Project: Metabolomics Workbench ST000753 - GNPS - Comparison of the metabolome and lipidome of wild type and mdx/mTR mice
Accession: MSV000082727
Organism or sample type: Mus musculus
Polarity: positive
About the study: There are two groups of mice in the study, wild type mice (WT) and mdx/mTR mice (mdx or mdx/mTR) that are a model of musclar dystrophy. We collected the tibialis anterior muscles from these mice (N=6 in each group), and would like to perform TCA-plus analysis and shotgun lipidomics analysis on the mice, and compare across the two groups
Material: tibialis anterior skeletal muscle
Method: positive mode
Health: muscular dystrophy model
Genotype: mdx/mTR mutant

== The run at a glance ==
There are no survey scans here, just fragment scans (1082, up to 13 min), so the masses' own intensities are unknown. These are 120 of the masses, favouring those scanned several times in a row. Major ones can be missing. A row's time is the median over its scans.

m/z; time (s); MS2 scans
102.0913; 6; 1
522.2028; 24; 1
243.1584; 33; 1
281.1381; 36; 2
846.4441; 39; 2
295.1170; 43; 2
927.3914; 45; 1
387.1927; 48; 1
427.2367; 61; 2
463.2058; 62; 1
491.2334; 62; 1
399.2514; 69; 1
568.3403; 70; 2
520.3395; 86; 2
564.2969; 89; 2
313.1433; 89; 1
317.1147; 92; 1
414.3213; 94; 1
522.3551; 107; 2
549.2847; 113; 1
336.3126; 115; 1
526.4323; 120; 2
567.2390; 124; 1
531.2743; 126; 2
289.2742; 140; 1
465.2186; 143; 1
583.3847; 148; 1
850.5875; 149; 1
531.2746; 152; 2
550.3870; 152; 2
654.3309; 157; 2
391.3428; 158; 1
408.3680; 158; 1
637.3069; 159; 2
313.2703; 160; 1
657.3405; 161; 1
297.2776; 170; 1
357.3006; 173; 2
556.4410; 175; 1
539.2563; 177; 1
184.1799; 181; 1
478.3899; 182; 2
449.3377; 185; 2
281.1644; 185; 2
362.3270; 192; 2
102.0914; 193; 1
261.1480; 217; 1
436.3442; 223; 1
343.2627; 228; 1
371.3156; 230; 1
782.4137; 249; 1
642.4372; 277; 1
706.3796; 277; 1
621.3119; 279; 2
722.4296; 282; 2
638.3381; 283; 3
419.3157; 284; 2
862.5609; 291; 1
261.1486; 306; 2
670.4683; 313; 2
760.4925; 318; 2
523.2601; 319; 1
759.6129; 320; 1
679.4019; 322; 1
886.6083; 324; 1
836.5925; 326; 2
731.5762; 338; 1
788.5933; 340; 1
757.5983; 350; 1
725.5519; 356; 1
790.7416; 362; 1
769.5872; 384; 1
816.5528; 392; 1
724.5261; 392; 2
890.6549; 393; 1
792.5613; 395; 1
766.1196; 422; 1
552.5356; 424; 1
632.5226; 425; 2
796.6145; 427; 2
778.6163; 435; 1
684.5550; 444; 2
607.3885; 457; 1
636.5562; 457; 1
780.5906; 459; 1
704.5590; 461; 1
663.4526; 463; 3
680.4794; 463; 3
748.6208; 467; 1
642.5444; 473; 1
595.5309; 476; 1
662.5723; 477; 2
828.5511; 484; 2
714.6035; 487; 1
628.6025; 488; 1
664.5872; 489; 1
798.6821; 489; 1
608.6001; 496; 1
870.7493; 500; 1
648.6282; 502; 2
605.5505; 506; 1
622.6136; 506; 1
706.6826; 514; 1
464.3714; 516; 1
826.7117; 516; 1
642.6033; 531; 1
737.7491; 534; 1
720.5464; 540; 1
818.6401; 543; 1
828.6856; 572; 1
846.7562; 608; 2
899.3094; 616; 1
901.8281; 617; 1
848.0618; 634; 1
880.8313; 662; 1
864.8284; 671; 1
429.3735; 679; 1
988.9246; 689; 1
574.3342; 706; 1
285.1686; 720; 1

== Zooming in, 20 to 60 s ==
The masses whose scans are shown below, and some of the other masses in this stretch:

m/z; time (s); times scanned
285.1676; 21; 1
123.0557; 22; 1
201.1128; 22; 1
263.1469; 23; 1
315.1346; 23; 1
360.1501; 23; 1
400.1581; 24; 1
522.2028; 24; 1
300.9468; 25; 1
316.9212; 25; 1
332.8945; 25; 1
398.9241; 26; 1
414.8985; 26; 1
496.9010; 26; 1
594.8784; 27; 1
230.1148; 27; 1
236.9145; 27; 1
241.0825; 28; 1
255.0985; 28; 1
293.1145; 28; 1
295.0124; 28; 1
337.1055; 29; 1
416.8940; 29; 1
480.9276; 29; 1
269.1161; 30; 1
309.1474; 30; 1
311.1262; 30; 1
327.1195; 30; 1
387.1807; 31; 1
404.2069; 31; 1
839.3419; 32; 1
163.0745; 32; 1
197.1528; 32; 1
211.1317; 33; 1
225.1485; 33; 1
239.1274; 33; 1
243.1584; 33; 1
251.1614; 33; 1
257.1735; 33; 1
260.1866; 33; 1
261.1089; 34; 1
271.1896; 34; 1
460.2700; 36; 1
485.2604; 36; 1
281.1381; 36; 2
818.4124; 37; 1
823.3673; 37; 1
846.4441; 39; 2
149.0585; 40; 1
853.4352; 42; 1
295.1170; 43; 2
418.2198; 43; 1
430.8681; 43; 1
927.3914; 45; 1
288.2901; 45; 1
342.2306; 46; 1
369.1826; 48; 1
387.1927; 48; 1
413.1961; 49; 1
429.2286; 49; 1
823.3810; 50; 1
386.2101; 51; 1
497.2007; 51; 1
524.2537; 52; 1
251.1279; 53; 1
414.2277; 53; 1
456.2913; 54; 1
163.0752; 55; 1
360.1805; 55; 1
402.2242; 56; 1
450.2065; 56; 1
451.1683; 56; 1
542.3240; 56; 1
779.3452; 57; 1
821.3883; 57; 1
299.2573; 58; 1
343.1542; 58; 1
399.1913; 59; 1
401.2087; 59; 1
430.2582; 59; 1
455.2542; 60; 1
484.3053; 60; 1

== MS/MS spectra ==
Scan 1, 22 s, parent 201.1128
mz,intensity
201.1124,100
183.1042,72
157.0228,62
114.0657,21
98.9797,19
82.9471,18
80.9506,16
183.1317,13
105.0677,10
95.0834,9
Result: No confident match or formula.

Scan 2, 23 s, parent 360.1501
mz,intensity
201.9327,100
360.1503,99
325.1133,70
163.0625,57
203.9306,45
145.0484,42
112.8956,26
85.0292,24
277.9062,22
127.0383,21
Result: Precursor loses H2O + NH3 to 325.1133. By mass alone: 85.0292 C4H5O2+.

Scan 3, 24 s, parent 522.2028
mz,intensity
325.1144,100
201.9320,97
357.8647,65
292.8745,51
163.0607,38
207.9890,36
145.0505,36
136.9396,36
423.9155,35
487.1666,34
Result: Tentative composition C18H36NO16+.

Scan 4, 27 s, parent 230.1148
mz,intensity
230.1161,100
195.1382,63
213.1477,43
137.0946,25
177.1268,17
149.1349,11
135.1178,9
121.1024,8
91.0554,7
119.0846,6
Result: By mass alone: 135.1178 C10H15+.

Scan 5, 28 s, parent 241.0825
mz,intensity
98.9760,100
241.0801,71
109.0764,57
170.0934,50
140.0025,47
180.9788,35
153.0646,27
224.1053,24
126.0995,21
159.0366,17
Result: By mass alone: 109.0764 C6H9N2+.

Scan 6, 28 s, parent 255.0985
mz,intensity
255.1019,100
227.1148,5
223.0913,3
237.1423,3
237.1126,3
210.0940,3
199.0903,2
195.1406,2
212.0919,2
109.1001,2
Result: Precursor loses HNCO to 212.0919.

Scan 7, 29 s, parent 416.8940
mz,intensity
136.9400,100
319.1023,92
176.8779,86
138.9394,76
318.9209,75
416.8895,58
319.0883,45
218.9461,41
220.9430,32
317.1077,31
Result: Likely inorganic or metal-containing ion. Estimated probability 0.80.

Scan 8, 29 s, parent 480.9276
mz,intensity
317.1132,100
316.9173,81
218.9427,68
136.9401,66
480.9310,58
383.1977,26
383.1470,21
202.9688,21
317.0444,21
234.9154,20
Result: Likely inorganic or metal-containing ion. Estimated probability 0.80.

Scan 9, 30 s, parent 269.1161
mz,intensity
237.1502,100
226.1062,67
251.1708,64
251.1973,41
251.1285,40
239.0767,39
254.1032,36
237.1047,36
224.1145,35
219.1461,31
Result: Not annotated.

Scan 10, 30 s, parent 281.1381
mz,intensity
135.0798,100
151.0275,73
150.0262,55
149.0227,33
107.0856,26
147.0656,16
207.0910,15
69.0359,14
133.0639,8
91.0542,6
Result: Precursor loses C6H10O4 to 135.0798. By mass alone: 107.0856 C8H11+, 91.0542 C7H7+.

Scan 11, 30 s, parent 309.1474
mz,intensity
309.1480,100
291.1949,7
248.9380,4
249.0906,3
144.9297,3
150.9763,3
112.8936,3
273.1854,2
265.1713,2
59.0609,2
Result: By mass alone: 59.0609 C2H7N2+.

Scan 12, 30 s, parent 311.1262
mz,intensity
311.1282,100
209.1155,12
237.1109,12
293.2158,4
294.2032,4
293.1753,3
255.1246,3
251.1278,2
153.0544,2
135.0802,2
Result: Tentative composition C19H19O4+. The call may need more than this one scan.

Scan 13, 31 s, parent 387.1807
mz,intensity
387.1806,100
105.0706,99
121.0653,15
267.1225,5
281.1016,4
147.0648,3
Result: The ion is C22H27O6+. Estimated probability 0.99.
Peaks: 387.1806 C22H27O6+ (precursor); 267.1225 C14H19O5+; 121.0653 C8H9O+; 105.0706 C8H9+

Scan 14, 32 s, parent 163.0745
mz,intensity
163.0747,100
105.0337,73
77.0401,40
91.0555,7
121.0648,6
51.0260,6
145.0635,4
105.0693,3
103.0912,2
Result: The ion is C10H11O2+. Possibly formed in the source. Estimated probability 0.96.
Peaks: 163.0747 C10H11O2+ (precursor); 121.0648 C8H9O+ loss of C2H2O; 105.0337 C7H5O+ loss of C3H6O

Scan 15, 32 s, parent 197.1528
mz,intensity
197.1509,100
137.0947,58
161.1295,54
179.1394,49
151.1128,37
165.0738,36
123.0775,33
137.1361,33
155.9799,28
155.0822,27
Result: Tentative composition C12H21O2+. The call may need more than this one scan.

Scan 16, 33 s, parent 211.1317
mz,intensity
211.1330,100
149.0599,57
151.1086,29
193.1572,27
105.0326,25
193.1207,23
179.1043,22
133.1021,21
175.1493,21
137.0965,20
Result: Tentative composition C12H19O3+. The call may need more than this one scan.

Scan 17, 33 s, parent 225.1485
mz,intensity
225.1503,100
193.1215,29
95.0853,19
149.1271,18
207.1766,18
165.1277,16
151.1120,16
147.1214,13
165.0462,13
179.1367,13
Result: Precursor loses CH4O to 193.1215, C2H4O2 to 165.1277. By mass alone: 165.1277 C11H17O+, 151.1120 C10H15O+, 95.0853 C7H11+.

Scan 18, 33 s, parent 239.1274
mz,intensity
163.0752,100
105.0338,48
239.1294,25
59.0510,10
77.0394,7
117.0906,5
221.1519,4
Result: Likely formula C13H18O4 ([M+H]+, ion C13H19O4+). Estimated probability 0.96.
Peaks: 239.1294 C13H19O4+ (precursor); 163.0752 C10H11O2+ loss of C3H8O2; 117.0906 C6H13O2+; 105.0338 C7H5O+; 77.0394 C6H5+

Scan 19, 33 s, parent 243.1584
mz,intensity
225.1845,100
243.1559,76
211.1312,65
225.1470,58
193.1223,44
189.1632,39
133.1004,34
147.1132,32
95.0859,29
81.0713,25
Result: Precursor loses H2O to 225.1470, CH4O to 211.1312. By mass alone: 95.0859 C7H11+.

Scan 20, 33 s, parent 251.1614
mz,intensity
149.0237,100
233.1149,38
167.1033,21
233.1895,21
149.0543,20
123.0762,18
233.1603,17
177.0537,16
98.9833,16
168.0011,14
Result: Unknown.

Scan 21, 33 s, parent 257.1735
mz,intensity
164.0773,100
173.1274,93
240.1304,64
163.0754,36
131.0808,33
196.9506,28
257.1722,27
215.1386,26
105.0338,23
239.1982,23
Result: Not annotated.

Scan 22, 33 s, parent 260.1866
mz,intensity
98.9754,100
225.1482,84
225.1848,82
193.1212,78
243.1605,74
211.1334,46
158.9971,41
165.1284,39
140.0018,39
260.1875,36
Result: Tentative composition C13H26NO4+.

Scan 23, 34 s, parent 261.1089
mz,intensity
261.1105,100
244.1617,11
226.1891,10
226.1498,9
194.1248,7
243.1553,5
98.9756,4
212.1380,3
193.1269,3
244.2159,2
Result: Appears at about the same time as scan 18, and the two masses fit one molecule, C13H18O4, as [M+H]+ there and [M+Na]+ here. That would make the ion C13H18NaO4+.

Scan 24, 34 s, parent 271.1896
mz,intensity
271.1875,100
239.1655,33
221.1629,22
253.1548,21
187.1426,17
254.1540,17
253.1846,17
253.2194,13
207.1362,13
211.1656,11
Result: Not annotated.

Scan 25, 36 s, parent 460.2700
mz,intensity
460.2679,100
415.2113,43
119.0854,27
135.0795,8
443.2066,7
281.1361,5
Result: Tentative composition C26H38NO6+. Estimated probability 0.59.
Peaks: 460.2679 C26H38NO6+ (precursor); 415.2113 C24H31O6+ loss of C2H7N; 119.0854 C9H11+

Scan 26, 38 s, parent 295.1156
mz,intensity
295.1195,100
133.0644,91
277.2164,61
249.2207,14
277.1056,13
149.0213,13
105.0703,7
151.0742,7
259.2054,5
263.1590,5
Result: Precursor loses H2O to 277.1056. By mass alone: 105.0703 C8H9+.

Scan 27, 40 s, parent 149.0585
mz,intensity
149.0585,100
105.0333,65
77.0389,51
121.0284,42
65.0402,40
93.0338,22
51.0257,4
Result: Precursor loses C2H4 to 121.0284. By mass alone: 93.0338 C6H5O+, 77.0389 C6H5+.

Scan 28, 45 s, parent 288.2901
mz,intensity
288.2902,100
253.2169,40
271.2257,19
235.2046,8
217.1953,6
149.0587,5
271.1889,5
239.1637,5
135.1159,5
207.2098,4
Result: Unassigned.

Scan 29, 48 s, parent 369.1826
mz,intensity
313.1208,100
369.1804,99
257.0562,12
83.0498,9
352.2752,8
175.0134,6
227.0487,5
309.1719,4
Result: Precursor loses C4H8 to 313.1208. By mass alone: 83.0498 C5H7O+.

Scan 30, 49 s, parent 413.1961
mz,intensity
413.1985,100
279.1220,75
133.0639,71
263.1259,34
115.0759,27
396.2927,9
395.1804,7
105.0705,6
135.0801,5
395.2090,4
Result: Likely formula C24H28O6 ([M+H]+, ion C24H29O6+). Estimated probability 0.87.
Peaks: 413.1985 C24H29O6+ (precursor); 279.1220 C15H19O5+; 135.0801 C9H11O+; 133.0639 C9H9O+; 115.0759 C6H11O2+; 105.0705 C8H9+

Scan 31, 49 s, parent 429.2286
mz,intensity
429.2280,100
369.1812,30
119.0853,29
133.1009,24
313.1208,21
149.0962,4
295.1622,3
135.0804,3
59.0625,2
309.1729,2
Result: Likely formula C25H32O6 ([M+H]+, ion C25H33O6+). Estimated probability 0.72.
Structure candidates for C25H32O6 [M+H]+, most likely first: Cc1ccc(C2OC3COC(c4ccc(C(C)C)cc4)OC3C(C(O)CO)O2)cc1C 12%; Cc1ccc(C2OCC3OC(c4ccc(C(C)C)cc4)OC(C(O)CO)C3O2)cc1C 6%; not listed 82%
Peaks: 429.2280 C25H33O6+ (precursor); 313.1208 C22H17O2+; 149.0962 C10H13O+; 135.0804 C9H11O+; 133.1009 C10H13+; 119.0853 C9H11+

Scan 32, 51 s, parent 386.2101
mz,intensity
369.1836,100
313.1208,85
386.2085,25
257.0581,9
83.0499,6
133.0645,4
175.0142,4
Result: Tentative composition C19H33NO5P+. Estimated probability 0.57.
Peaks: 386.2085 C19H33NO5P+ (precursor); 369.1836 C19H30O5P+ loss of NH3; 313.1208 C15H22O5P+ loss of C4H11N; 257.0581 C11H14O5P+; 133.0645 C9H9O+; 83.0499 C5H7O+

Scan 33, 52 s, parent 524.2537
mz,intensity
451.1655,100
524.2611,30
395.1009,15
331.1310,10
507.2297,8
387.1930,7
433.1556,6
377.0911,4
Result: Not annotated.

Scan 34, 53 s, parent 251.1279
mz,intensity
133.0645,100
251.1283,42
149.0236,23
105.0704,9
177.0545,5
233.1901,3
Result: Tentative composition C14H19O4+. Estimated probability 0.81.
Peaks: 251.1283 C14H19O4+ (precursor); 177.0545 C10H9O3+ loss of C4H10O; 149.0236 C8H5O3+; 133.0645 C9H9O+; 105.0704 C8H9+

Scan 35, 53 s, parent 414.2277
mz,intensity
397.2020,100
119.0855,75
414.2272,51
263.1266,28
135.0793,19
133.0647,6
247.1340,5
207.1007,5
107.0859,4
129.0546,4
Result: The ion is C24H32NO5+. Estimated probability 0.99.
Peaks: 414.2272 C24H32NO5+ (precursor); 397.2020 C24H29O5+ loss of NH3; 263.1266 C15H19O4+; 247.1340 C15H19O3+; 207.1007 C12H15O3+; 133.0647 C9H9O+; 119.0855 C9H11+; 107.0859 C8H11+

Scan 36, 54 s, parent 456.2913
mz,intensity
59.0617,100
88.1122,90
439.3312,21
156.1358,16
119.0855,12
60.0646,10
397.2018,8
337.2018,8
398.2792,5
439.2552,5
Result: By mass alone: 119.0855 C9H11+, 88.1122 C5H14N+.

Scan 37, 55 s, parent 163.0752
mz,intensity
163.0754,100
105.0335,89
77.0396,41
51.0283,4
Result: The ion is C10H11O2+. Estimated probability 1.00.
Structure candidates, most likely first: Allyl benzoate, C=CCOC(=O)c1ccccc1 as [M+H]+ 32%; Benzoylacetone, CC(=O)CC(=O)c1ccccc1 as [M+H]+ 7%; cyclopropyl benzoate, O=C(OC1CC1)c1ccccc1 as [M+H]+ 4%; 3-hydroxypropyl benzoate, O=C(OCCCO)c1ccccc1 as [M+H-H2O]+ 3%; 2-hydroxypropyl benzoate, CC(O)COC(=O)c1ccccc1 as [M+H-H2O]+ 3%; not listed 51%
Peaks: 163.0754 C10H11O2+ (precursor); 105.0335 C7H5O+ loss of C3H6O; 77.0396 C6H5+ loss of C4H6O2

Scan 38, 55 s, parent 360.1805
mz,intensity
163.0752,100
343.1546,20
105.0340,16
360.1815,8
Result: Tentatively Di(propylene glycol) dibenzoate, CC(COCC(C)OC(=O)c1ccccc1)OC(=O)c1ccccc1 or a related isomer (C20H22O5, [M+NH4]+). Estimated probability 0.58.
Structure candidates for C20H22O5 [M+NH4]+, most likely first: Di(propylene glycol) dibenzoate, CC(COCC(C)OC(=O)c1ccccc1)OC(=O)c1ccccc1 40%; 3-(3-benzoyloxypropoxy)propyl benzoate, O=C(OCCCOCCCOC(=O)c1ccccc1)c1ccccc1 8%; 2-(2-benzoyloxypropoxy)propyl benzoate, CC(COC(=O)c1ccccc1)OCC(C)OC(=O)c1ccccc1 4%; 2-(1-benzoyloxypropan-2-yloxy)propyl benzoate, CC(COC(=O)c1ccccc1)OC(C)COC(=O)c1ccccc1 3%; not listed 45%
Peaks: 360.1815 C20H26NO5+ (precursor); 343.1546 C20H23O5+ loss of NH3; 163.0752 C10H11O2+; 105.0340 C7H5O+

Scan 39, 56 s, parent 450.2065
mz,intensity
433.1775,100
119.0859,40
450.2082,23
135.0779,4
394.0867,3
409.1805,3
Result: Ranked ion formulas (unconfirmed): C16H33N3NaO10+ 0.19. By mass alone: 119.0859 C9H11+.

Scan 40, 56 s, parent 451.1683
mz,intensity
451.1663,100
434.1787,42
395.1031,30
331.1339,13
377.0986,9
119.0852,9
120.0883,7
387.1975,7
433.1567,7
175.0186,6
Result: Precursor loses H2O to 433.1567. By mass alone: 119.0852 C9H11+.

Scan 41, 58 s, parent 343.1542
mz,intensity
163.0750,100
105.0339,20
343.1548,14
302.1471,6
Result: Appears at about the same time as scan 38, and the two masses fit one molecule, C20H22O5, as [M+NH4]+ there and [M+H]+ here. [M+H]+ of C20H22O5; best candidate, uncertain: Di(propylene glycol) dibenzoate, CC(COCC(C)OC(=O)c1ccccc1)OC(=O)c1ccccc1. Estimated probability 0.69.
Structure candidates for C20H22O5 [M+H]+, most likely first: Di(propylene glycol) dibenzoate, CC(COCC(C)OC(=O)c1ccccc1)OC(=O)c1ccccc1 69%; 2-(2-benzoyloxypropoxy)propyl benzoate, CC(COC(=O)c1ccccc1)OCC(C)OC(=O)c1ccccc1 9%; 3-(3-benzoyloxypropoxy)propyl benzoate, O=C(OCCCOCCCOC(=O)c1ccccc1)c1ccccc1 8%; 2-(1-benzoyloxypropan-2-yloxy)propyl benzoate, CC(COC(=O)c1ccccc1)OC(C)COC(=O)c1ccccc1 8%; not listed 6%
Peaks: 343.1548 C20H23O5+ (precursor); 163.0750 C10H11O2+; 105.0339 C7H5O+

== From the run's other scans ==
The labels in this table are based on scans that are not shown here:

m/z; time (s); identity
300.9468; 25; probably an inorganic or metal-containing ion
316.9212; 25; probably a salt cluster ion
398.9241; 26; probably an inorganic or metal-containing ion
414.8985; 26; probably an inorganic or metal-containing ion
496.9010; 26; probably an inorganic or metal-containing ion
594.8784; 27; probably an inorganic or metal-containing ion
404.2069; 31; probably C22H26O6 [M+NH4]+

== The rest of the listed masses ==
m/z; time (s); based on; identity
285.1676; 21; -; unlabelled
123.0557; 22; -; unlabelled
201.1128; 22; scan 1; unlabelled
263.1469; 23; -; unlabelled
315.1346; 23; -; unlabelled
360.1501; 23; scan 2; unlabelled
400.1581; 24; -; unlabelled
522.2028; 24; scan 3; tentatively C18H36NO16+
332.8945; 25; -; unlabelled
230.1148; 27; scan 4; unlabelled
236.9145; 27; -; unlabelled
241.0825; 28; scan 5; unlabelled
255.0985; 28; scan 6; unlabelled
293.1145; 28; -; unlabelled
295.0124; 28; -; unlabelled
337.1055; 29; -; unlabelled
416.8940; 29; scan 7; probably an inorganic or metal-containing ion
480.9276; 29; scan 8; probably an inorganic or metal-containing ion
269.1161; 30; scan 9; unlabelled
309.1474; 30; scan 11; unlabelled
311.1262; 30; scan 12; tentatively C19H19O4+
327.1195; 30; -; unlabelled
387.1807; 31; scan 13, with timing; probably [M+H]+ of the molecule that gives 404.2069 (C22H26O6)
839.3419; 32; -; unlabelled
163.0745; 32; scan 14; probably C10H11O2+
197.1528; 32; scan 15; tentatively C12H21O2+
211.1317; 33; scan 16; tentatively C12H19O3+
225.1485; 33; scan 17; unlabelled
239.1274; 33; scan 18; probably C13H18O4 [M+H]+
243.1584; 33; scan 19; unlabelled
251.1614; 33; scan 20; unlabelled
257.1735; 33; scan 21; unlabelled
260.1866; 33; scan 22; tentatively C13H26NO4+
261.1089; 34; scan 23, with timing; probably [M+Na]+ of the molecule that gives 239.1274 (C13H18O4)
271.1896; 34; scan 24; unlabelled
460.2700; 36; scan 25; tentatively C26H38NO6+
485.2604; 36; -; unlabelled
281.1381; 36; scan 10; unlabelled
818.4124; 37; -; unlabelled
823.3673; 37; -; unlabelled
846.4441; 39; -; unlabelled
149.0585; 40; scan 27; unlabelled
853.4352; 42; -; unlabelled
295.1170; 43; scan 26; unlabelled
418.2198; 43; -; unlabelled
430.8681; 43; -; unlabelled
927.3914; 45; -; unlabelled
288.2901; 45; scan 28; unlabelled
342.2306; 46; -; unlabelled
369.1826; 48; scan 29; unlabelled
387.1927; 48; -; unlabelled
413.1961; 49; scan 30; probably C24H28O6 [M+H]+
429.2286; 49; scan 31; probably C25H32O6 [M+H]+
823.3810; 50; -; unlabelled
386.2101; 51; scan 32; tentatively C19H33NO5P+
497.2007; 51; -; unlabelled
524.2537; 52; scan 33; unlabelled
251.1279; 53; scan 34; tentatively C14H19O4+
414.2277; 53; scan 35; C24H32NO5+
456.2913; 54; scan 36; unlabelled
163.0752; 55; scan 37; C10H11O2+
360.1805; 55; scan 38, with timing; probably [M+NH4]+ of the molecule that gives 343.1542 (tentatively Di(propylene glycol) dibenzoate), usually a lab contaminant
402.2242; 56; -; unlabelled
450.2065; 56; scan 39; unlabelled
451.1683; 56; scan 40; unlabelled
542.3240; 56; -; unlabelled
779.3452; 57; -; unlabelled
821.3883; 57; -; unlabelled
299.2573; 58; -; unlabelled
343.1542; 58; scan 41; tentatively Di(propylene glycol) dibenzoate, C20H22O5 [M+H]+, usually a lab contaminant
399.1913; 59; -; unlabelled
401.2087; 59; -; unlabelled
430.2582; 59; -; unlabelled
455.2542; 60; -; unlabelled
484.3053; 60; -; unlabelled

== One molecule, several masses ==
- At 31 s, 2 masses probably come from one molecule, C22H26O6: 404.2069 [M+NH4]+ and 387.1807 [M+H]+.
- At 33 s, 2 masses probably come from one molecule, C13H18O4: 239.1274 [M+H]+ and 261.1089 [M+Na]+.
- At 58 s, 2 masses probably come from one molecule, tentatively Di(propylene glycol) dibenzoate (C20H22O5), usually a lab contaminant: 343.1542 [M+H]+ and 360.1805 [M+NH4]+.